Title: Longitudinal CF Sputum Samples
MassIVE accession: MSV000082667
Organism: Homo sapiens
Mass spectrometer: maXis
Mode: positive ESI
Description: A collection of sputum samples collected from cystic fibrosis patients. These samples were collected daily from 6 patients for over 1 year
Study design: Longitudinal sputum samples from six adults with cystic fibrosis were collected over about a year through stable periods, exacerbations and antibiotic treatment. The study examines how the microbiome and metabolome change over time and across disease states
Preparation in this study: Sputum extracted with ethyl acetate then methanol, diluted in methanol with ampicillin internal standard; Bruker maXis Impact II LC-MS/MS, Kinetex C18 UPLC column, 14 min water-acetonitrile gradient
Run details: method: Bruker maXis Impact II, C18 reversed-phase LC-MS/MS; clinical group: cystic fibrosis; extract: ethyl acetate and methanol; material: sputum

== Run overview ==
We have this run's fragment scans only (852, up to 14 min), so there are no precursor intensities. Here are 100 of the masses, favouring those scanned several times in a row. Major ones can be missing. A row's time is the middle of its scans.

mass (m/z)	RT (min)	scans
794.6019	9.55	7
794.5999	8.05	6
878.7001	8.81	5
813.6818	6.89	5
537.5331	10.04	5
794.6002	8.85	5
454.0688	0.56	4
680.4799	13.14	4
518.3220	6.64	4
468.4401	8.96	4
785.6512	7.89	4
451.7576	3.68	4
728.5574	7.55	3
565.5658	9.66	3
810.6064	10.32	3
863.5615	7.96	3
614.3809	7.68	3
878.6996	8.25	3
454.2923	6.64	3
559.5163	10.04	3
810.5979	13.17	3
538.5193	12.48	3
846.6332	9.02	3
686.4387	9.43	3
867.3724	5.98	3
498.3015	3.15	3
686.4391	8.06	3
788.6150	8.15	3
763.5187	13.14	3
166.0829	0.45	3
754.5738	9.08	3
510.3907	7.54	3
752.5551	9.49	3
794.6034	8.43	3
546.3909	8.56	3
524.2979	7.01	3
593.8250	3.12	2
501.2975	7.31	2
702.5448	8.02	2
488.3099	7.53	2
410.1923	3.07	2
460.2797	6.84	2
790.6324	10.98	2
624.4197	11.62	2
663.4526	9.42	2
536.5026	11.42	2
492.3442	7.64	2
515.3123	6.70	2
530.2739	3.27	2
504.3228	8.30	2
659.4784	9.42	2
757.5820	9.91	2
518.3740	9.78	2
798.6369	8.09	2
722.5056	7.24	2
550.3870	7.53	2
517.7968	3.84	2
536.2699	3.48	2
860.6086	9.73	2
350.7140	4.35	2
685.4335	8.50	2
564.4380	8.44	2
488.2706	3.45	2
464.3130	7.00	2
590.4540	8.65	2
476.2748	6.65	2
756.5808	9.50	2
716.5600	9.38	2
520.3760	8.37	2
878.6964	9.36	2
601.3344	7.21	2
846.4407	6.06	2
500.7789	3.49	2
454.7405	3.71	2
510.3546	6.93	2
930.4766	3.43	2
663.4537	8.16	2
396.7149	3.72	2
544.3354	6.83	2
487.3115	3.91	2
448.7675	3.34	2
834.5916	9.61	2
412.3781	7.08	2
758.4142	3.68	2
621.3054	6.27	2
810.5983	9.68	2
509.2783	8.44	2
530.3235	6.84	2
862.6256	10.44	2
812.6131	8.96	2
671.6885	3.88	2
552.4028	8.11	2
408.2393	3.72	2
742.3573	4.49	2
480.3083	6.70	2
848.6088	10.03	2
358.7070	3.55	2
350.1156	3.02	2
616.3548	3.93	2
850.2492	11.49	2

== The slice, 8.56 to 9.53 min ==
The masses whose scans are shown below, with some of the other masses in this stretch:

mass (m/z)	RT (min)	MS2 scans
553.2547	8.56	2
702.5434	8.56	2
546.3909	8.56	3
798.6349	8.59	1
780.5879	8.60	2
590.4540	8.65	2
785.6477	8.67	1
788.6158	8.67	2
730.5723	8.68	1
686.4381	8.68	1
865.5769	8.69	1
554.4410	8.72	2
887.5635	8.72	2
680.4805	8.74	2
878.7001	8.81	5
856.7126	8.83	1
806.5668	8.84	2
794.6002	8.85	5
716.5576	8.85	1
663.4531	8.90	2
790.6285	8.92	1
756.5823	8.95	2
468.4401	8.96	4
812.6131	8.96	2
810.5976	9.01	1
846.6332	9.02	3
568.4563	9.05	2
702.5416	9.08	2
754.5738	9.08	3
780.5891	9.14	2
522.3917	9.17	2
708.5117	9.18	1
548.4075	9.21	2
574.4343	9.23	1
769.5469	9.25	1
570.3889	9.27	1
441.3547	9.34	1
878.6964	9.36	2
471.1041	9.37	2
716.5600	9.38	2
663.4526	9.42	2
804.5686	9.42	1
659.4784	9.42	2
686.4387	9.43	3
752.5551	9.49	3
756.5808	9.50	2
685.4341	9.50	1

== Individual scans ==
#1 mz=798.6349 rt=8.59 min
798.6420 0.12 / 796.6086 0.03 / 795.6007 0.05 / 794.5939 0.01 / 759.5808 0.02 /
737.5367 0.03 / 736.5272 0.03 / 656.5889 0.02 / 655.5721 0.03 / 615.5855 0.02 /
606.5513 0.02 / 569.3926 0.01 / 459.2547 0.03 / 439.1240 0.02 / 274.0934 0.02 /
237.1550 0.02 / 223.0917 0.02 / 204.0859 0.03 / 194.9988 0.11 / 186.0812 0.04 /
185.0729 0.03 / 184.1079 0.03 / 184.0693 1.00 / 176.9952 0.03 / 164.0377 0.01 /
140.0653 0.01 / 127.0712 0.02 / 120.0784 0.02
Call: Composition C46H89NO7P+; not identified further.

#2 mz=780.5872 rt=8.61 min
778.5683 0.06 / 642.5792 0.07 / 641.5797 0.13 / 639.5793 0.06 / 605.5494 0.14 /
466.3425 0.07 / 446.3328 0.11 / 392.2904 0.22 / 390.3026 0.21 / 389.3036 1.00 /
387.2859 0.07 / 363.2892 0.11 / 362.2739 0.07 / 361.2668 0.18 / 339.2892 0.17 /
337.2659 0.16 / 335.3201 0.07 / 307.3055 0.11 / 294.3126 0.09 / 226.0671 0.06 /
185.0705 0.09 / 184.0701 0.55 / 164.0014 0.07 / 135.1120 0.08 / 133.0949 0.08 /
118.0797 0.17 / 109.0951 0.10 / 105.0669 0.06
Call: Composition C45H83NO7P+; not identified further. Confidence 0.91.
Peak formulas, by exact mass:
- 642.5792 C42H76NO3+
- 639.5793 C40H80O3P+
- 605.5494 C39H73O4+
- 466.3425 C27H49NO3P+
- 389.3036 C25H41O3+
- 387.2859 C25H39O3+
- 363.2892 C23H39O3+
- 339.2892 C21H39O3+
- 294.3126 C20H40N+

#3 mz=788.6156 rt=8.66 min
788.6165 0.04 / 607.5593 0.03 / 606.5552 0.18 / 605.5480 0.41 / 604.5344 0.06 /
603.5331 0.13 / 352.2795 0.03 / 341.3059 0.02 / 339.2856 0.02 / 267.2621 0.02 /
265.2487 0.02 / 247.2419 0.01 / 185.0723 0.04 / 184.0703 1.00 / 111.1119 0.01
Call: Composition C44H87NO8P+; not identified further.

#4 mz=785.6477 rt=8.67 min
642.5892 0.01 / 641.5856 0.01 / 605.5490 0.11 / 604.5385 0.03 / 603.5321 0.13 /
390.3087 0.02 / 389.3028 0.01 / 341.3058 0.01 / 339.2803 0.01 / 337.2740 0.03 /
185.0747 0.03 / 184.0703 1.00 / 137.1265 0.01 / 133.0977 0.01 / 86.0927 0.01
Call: Composition C45H90N2O6P+; not identified further.

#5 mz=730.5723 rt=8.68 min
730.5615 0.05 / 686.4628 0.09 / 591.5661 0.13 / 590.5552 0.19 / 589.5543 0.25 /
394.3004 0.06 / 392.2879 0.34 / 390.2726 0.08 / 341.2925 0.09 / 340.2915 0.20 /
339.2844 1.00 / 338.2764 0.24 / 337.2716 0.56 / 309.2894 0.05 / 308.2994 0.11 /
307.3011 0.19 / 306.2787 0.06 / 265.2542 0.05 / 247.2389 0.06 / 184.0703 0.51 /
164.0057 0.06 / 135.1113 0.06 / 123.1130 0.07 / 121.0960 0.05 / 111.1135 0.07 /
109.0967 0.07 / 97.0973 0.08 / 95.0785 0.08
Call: Composition C41H81NO7P+; not identified further. A better scan would help confirm this.

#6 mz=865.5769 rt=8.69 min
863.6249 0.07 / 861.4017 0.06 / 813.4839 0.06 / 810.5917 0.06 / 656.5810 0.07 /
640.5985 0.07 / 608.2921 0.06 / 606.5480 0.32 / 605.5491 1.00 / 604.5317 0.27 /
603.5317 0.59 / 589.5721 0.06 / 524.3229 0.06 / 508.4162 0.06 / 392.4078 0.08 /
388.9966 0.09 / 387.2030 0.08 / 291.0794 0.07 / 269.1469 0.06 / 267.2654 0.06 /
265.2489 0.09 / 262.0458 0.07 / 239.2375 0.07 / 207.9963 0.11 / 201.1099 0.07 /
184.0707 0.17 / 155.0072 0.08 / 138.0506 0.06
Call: Ion C45H86O13P+, likely [M+H]+ of C45H85O13P; structure open. Confidence 0.75. Likely class: Glycerophospholipids.
Peak formulas, by exact mass:
- 605.5491 C39H73O4+
- 603.5317 C39H71O4+
- 387.2030 C19H31O8+
- 267.2654 C18H35O+
- 239.2375 C16H31O+
- 201.1099 C10H17O4+

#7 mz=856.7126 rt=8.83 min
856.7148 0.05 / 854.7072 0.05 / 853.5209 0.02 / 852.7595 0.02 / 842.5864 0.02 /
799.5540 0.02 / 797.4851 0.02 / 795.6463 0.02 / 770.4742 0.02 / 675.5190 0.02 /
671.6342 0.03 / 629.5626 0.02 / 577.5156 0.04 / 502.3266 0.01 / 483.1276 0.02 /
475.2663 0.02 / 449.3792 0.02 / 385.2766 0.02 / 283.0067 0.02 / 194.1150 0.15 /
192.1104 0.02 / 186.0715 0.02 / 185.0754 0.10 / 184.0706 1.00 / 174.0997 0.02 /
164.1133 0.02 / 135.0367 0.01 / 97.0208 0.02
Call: Lipid: PC O-42:2 (C50H98NO7P, [M+H]+).
Peak formulas, by exact mass:
- 856.7148 C50H99NO7P+ (precursor)
- 577.5156 C37H69O4+

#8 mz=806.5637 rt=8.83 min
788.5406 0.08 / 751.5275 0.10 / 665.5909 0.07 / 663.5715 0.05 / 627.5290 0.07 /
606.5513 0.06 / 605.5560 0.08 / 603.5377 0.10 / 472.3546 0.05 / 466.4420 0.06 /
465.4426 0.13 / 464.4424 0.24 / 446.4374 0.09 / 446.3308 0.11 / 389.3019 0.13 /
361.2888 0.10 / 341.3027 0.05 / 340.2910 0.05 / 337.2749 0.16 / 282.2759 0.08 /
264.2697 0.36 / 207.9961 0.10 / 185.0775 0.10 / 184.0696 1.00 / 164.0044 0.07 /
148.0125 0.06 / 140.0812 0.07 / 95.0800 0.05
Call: Tentative composition C46H81NO8P+. Confidence 0.75.
Peak formulas, by exact mass:
- 751.5275 C43H76O8P+ (loss of C3H5N)
- 603.5377 C39H71O4+
- 472.3546 C26H51NO4P+
- 466.4420 C33H56N+
- 465.4426 C34H57+
- 464.4424 C30H58NO2+
- 446.4374 C30H56NO+
- 389.3019 C25H41O3+
- 341.3027 C21H41O3+
- 337.2749 C21H37O3+
- 282.2759 C18H36NO+
- 264.2697 C18H34N+

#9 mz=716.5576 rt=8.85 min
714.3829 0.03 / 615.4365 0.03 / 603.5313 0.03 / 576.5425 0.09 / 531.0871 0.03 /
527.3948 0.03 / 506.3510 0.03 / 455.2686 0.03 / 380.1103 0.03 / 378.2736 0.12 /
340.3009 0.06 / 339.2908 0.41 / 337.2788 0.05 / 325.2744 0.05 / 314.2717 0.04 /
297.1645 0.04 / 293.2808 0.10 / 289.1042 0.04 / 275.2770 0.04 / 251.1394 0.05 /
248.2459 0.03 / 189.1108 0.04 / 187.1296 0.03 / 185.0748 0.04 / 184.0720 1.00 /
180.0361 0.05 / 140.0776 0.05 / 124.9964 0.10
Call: ether phosphatidylcholine; PC O-32:2; C40H78NO7P; [M+H]+.
Peak formulas, by exact mass:
- 576.5425 C34H75NO3P+
- 378.2736 C19H41NO4P+
- 340.3009 C24H38N+
- 325.2744 C20H37O3+
- 293.2808 C20H37O+
- 251.1394 C11H24O4P+

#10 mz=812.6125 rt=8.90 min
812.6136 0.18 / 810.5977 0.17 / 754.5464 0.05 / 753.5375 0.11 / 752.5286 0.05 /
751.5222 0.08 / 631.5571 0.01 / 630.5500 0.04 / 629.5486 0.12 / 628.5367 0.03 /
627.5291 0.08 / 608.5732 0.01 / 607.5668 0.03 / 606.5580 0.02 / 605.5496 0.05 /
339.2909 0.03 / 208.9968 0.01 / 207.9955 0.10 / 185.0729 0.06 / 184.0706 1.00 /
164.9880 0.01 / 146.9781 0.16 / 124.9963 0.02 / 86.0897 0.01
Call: Tentative composition C44H88NNaO8P+. Confidence 0.89. Likely class: Glycerophospholipids. Another ion of the same compound would help confirm this.
Peak formulas, by exact mass:
- 812.6136 C44H88NNaO8P+ (precursor)
- 753.5375 C41H79NaO8P+ (loss of C3H9N)

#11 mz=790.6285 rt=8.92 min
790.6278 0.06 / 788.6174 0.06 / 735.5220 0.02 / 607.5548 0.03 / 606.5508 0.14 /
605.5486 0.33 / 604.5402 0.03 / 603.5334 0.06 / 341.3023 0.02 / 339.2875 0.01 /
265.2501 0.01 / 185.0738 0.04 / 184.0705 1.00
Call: Composition C44H89NO8P+; not identified further.

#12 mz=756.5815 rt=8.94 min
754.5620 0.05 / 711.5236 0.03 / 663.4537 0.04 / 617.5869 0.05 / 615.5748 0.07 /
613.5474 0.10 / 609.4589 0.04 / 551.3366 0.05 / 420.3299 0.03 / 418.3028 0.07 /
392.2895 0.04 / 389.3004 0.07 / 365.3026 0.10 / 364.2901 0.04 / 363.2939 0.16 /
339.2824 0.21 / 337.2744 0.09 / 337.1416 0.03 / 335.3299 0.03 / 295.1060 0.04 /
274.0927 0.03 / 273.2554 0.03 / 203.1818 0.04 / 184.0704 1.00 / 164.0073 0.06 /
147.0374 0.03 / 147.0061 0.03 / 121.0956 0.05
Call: Tentative composition C43H81NO7P+. The selected precursor is its M+2 isotope peak.

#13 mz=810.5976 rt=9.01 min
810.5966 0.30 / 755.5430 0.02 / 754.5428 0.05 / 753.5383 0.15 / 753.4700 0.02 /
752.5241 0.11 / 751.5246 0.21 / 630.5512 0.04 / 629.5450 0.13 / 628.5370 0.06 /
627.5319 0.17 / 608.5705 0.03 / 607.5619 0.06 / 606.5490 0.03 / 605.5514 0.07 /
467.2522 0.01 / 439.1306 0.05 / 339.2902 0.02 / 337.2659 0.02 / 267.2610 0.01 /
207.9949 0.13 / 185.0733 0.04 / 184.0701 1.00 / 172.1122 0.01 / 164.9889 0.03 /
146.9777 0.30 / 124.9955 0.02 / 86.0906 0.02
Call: Composition C44H86NNaO8P+; not identified further. Confidence 0.95.
Peak formulas, by exact mass:
- 753.5383 C41H79NaO8P+ (loss of C3H7N)
- 752.5241 C40H76NNaO8P+ (loss of C4H10)
- 751.5246 C41H77NaO8P+ (loss of C3H9N)

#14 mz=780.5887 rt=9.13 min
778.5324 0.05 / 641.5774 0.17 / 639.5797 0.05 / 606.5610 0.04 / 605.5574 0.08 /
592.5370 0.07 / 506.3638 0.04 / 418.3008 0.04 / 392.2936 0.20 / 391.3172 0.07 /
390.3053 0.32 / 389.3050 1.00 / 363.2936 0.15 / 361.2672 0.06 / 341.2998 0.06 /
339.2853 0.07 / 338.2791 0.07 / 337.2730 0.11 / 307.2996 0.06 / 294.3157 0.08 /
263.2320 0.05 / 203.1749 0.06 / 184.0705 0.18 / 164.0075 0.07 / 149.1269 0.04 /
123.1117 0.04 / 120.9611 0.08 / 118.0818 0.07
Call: Composition C45H83NO7P+; not identified further. Confidence 0.97.
Peak formulas, by exact mass:
- 639.5797 C40H80O3P+
- 605.5574 C36H78O4P+
- 592.5370 C34H75NO4P+
- 506.3638 C26H53NO6P+
- 391.3172 C25H43O3+
- 389.3050 C25H41O3+
- 339.2853 C21H39O3+
- 338.2791 C17H41NO3P+
- 337.2730 C21H37O3+
- 307.2996 C21H39O+
- 294.3157 C20H40N+

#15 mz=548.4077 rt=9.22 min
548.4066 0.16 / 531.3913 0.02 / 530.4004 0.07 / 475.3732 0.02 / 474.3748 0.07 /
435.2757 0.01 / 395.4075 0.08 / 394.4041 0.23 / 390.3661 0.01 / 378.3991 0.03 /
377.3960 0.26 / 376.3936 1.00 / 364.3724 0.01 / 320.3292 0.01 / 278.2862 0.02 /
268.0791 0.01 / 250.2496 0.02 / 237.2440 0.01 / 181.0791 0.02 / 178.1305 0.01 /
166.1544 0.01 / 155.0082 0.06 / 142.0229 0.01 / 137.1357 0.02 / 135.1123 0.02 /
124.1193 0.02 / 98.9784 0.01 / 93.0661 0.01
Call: Probably LPE O-24:2, C29H58NO6P, as [M+H]+. Confidence 0.81.
Peak formulas, by exact mass:
- 548.4066 C29H59NO6P+ (precursor)
- 530.4004 C29H57NO5P+ (loss of H2O)
- 394.4041 C26H52NO+
- 376.3936 C26H50N+

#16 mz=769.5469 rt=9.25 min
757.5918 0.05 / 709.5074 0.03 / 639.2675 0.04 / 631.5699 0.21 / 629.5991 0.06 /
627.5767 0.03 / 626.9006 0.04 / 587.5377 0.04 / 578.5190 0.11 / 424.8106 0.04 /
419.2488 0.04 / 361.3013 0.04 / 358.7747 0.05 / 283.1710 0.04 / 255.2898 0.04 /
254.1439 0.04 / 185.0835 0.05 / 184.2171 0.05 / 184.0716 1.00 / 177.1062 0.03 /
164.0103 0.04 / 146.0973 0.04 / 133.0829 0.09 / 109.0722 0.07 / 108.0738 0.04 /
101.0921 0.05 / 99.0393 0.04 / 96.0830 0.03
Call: Ion C42H78N2O8P+, likely [M+NH4]+ of C42H74NO8P; structure open. Confidence 0.75.
Peak formulas, by exact mass:
- 629.5991 C41H77N2O2+
- 164.0103 C4H7NO4P+
- 146.0973 C10H12N+

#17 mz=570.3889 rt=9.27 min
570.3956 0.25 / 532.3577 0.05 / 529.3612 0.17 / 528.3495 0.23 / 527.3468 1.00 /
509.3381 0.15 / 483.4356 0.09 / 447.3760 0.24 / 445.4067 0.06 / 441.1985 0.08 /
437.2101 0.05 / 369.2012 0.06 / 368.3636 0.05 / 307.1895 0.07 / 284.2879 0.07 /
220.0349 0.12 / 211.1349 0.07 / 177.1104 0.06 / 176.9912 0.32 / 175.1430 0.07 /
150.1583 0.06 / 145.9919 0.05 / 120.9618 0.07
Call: Elutes with scan 15, and together they fit one molecule, C29H58NO6P, as [M+H]+ there and [M+Na]+ here. A weak lead: LPE O-24:2, C29H58NO6P, [M+Na]+. A better scan would help confirm this. Confidence 0.64.
Peak formulas, by exact mass:
- 527.3468 C27H53NaO6P+ (loss of C2H5N)
- 509.3381 C27H51NaO5P+ (loss of C2H7NO)
- 447.3760 C27H52NaO3+
- 176.9912 C3H7NaO5P+

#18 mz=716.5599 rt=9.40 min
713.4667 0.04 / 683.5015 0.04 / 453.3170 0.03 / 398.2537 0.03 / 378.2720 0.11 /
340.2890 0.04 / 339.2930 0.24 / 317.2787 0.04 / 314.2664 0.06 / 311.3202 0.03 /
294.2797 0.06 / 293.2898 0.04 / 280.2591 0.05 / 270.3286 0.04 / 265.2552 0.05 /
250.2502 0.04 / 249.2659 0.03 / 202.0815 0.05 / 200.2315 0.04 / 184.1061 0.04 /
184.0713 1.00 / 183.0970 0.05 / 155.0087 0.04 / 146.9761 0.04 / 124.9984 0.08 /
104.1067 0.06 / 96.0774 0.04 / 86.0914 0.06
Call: Ion C40H79NO7P+, likely [M+H]+ of C40H78NO7P; structure open. Confidence 0.95.
Peak formulas, by exact mass:
- 314.2664 C18H36NO3+
- 294.2797 C19H36NO+
- 202.0815 C5H17NO5P+
- 124.9984 C2H6O4P+
- 104.1067 C5H14NO+

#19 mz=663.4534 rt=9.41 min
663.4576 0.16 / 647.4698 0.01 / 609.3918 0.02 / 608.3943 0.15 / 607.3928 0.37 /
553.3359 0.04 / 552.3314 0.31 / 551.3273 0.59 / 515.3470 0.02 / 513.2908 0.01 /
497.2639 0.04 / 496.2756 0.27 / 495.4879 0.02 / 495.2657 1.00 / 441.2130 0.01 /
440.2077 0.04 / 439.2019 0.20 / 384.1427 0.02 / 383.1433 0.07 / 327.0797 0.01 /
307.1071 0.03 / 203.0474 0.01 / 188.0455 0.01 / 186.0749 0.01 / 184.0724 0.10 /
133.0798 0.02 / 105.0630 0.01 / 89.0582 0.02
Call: [M+H]+ of Tris(2,4-di-tert-butylphenyl)phosphate (C42H63O4P); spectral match. CC(C)(C)c1ccc(OP(=O)(Oc2ccc(C(C)(C)C)cc2C(C)(C)C)Oc2ccc(C(C)(C)C)cc2C(C)(C)C)c(C(C)(C)C)c1.
Peak formulas, by exact mass:
- 663.4576 C42H64O4P+ (precursor)
- 607.3928 C38H56O4P+ (loss of C4H8)
- 551.3273 C34H48O4P+
- 495.2657 C30H40O4P+
- 439.2019 C26H32O4P+

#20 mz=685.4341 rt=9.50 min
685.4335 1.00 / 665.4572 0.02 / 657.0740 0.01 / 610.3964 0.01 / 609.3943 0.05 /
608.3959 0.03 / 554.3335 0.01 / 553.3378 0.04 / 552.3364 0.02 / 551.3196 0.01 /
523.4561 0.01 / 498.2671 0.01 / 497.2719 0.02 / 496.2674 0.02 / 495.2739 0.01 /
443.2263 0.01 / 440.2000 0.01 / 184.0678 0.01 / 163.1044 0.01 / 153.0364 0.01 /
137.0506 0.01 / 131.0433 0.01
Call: Appears at about the same time as scan 19, and together they fit one molecule, C42H63O4P, as [M+H]+ there and [M+Na]+ here. So this ion is probably C42H63NaO4P+.

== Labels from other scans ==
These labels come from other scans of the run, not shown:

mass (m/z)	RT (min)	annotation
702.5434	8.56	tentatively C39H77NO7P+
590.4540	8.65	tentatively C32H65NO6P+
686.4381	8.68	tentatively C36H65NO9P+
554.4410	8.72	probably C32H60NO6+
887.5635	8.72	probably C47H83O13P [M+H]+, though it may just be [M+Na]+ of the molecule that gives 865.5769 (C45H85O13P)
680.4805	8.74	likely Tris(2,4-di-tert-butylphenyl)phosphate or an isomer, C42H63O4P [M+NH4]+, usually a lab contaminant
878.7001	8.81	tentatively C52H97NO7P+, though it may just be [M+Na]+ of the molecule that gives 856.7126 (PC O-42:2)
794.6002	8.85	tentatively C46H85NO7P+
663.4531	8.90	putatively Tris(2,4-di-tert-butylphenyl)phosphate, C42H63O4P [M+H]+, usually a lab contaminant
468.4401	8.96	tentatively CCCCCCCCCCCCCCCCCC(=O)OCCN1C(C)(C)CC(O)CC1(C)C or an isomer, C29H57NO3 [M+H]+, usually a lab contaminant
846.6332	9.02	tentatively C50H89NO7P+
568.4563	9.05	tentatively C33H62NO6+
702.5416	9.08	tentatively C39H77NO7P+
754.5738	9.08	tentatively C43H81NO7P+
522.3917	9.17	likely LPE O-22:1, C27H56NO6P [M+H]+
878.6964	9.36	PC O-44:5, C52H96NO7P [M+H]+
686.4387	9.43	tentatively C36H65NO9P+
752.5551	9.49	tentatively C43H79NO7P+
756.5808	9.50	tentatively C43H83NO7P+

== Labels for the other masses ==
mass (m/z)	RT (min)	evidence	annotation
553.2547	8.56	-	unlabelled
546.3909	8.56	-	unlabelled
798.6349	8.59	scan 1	probably C46H89NO7P+
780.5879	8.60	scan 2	C45H83NO7P+
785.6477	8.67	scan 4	probably C45H90N2O6P+
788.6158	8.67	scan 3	probably C44H87NO8P+
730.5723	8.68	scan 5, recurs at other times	probably C41H81NO7P+ (perhaps background, or a peak's tail)
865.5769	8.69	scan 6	probably C45H85O13P [M+H]+
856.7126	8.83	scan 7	PC O-42:2, C50H98NO7P [M+H]+
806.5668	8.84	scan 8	tentatively C46H81NO8P+
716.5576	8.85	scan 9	PC O-32:2, C40H78NO7P [M+H]+
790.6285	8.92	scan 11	probably C44H89NO8P+
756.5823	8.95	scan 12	perhaps an isotope peak of C43H81NO7P+
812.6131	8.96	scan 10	tentatively C44H88NNaO8P+
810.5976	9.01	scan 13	C44H86NNaO8P+
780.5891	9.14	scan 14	C45H83NO7P+
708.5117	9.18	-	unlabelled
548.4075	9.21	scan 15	likely LPE O-24:2, C29H58NO6P [M+H]+
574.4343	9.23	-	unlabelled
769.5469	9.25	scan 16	probably C42H74NO8P [M+NH4]+
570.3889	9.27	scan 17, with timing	probably [M+Na]+ of the molecule that gives 548.4075 (likely LPE O-24:2)
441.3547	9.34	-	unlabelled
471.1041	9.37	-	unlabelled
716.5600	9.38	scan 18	probably C40H78NO7P [M+H]+
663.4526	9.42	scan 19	putatively Tris(2,4-di-tert-butylphenyl)phosphate, C42H63O4P [M+H]+, usually a lab contaminant
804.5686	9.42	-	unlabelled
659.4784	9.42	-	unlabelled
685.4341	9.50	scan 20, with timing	probably [M+Na]+ of the molecule that gives 663.4526 (putatively Tris(2,4-di-tert-butylphenyl)phosphate), usually a lab contaminant

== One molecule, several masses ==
- At 9.21 min, 2 masses probably come from one molecule, likely LPE O-24:2 (C29H58NO6P): 548.4075 [M+H]+ and 570.3889 [M+Na]+.
- At 9.42 min, 2 masses probably come from one molecule, putatively Tris(2,4-di-tert-butylphenyl)phosphate (C42H63O4P), usually a lab contaminant: 663.4526 [M+H]+ and 685.4341 [M+Na]+.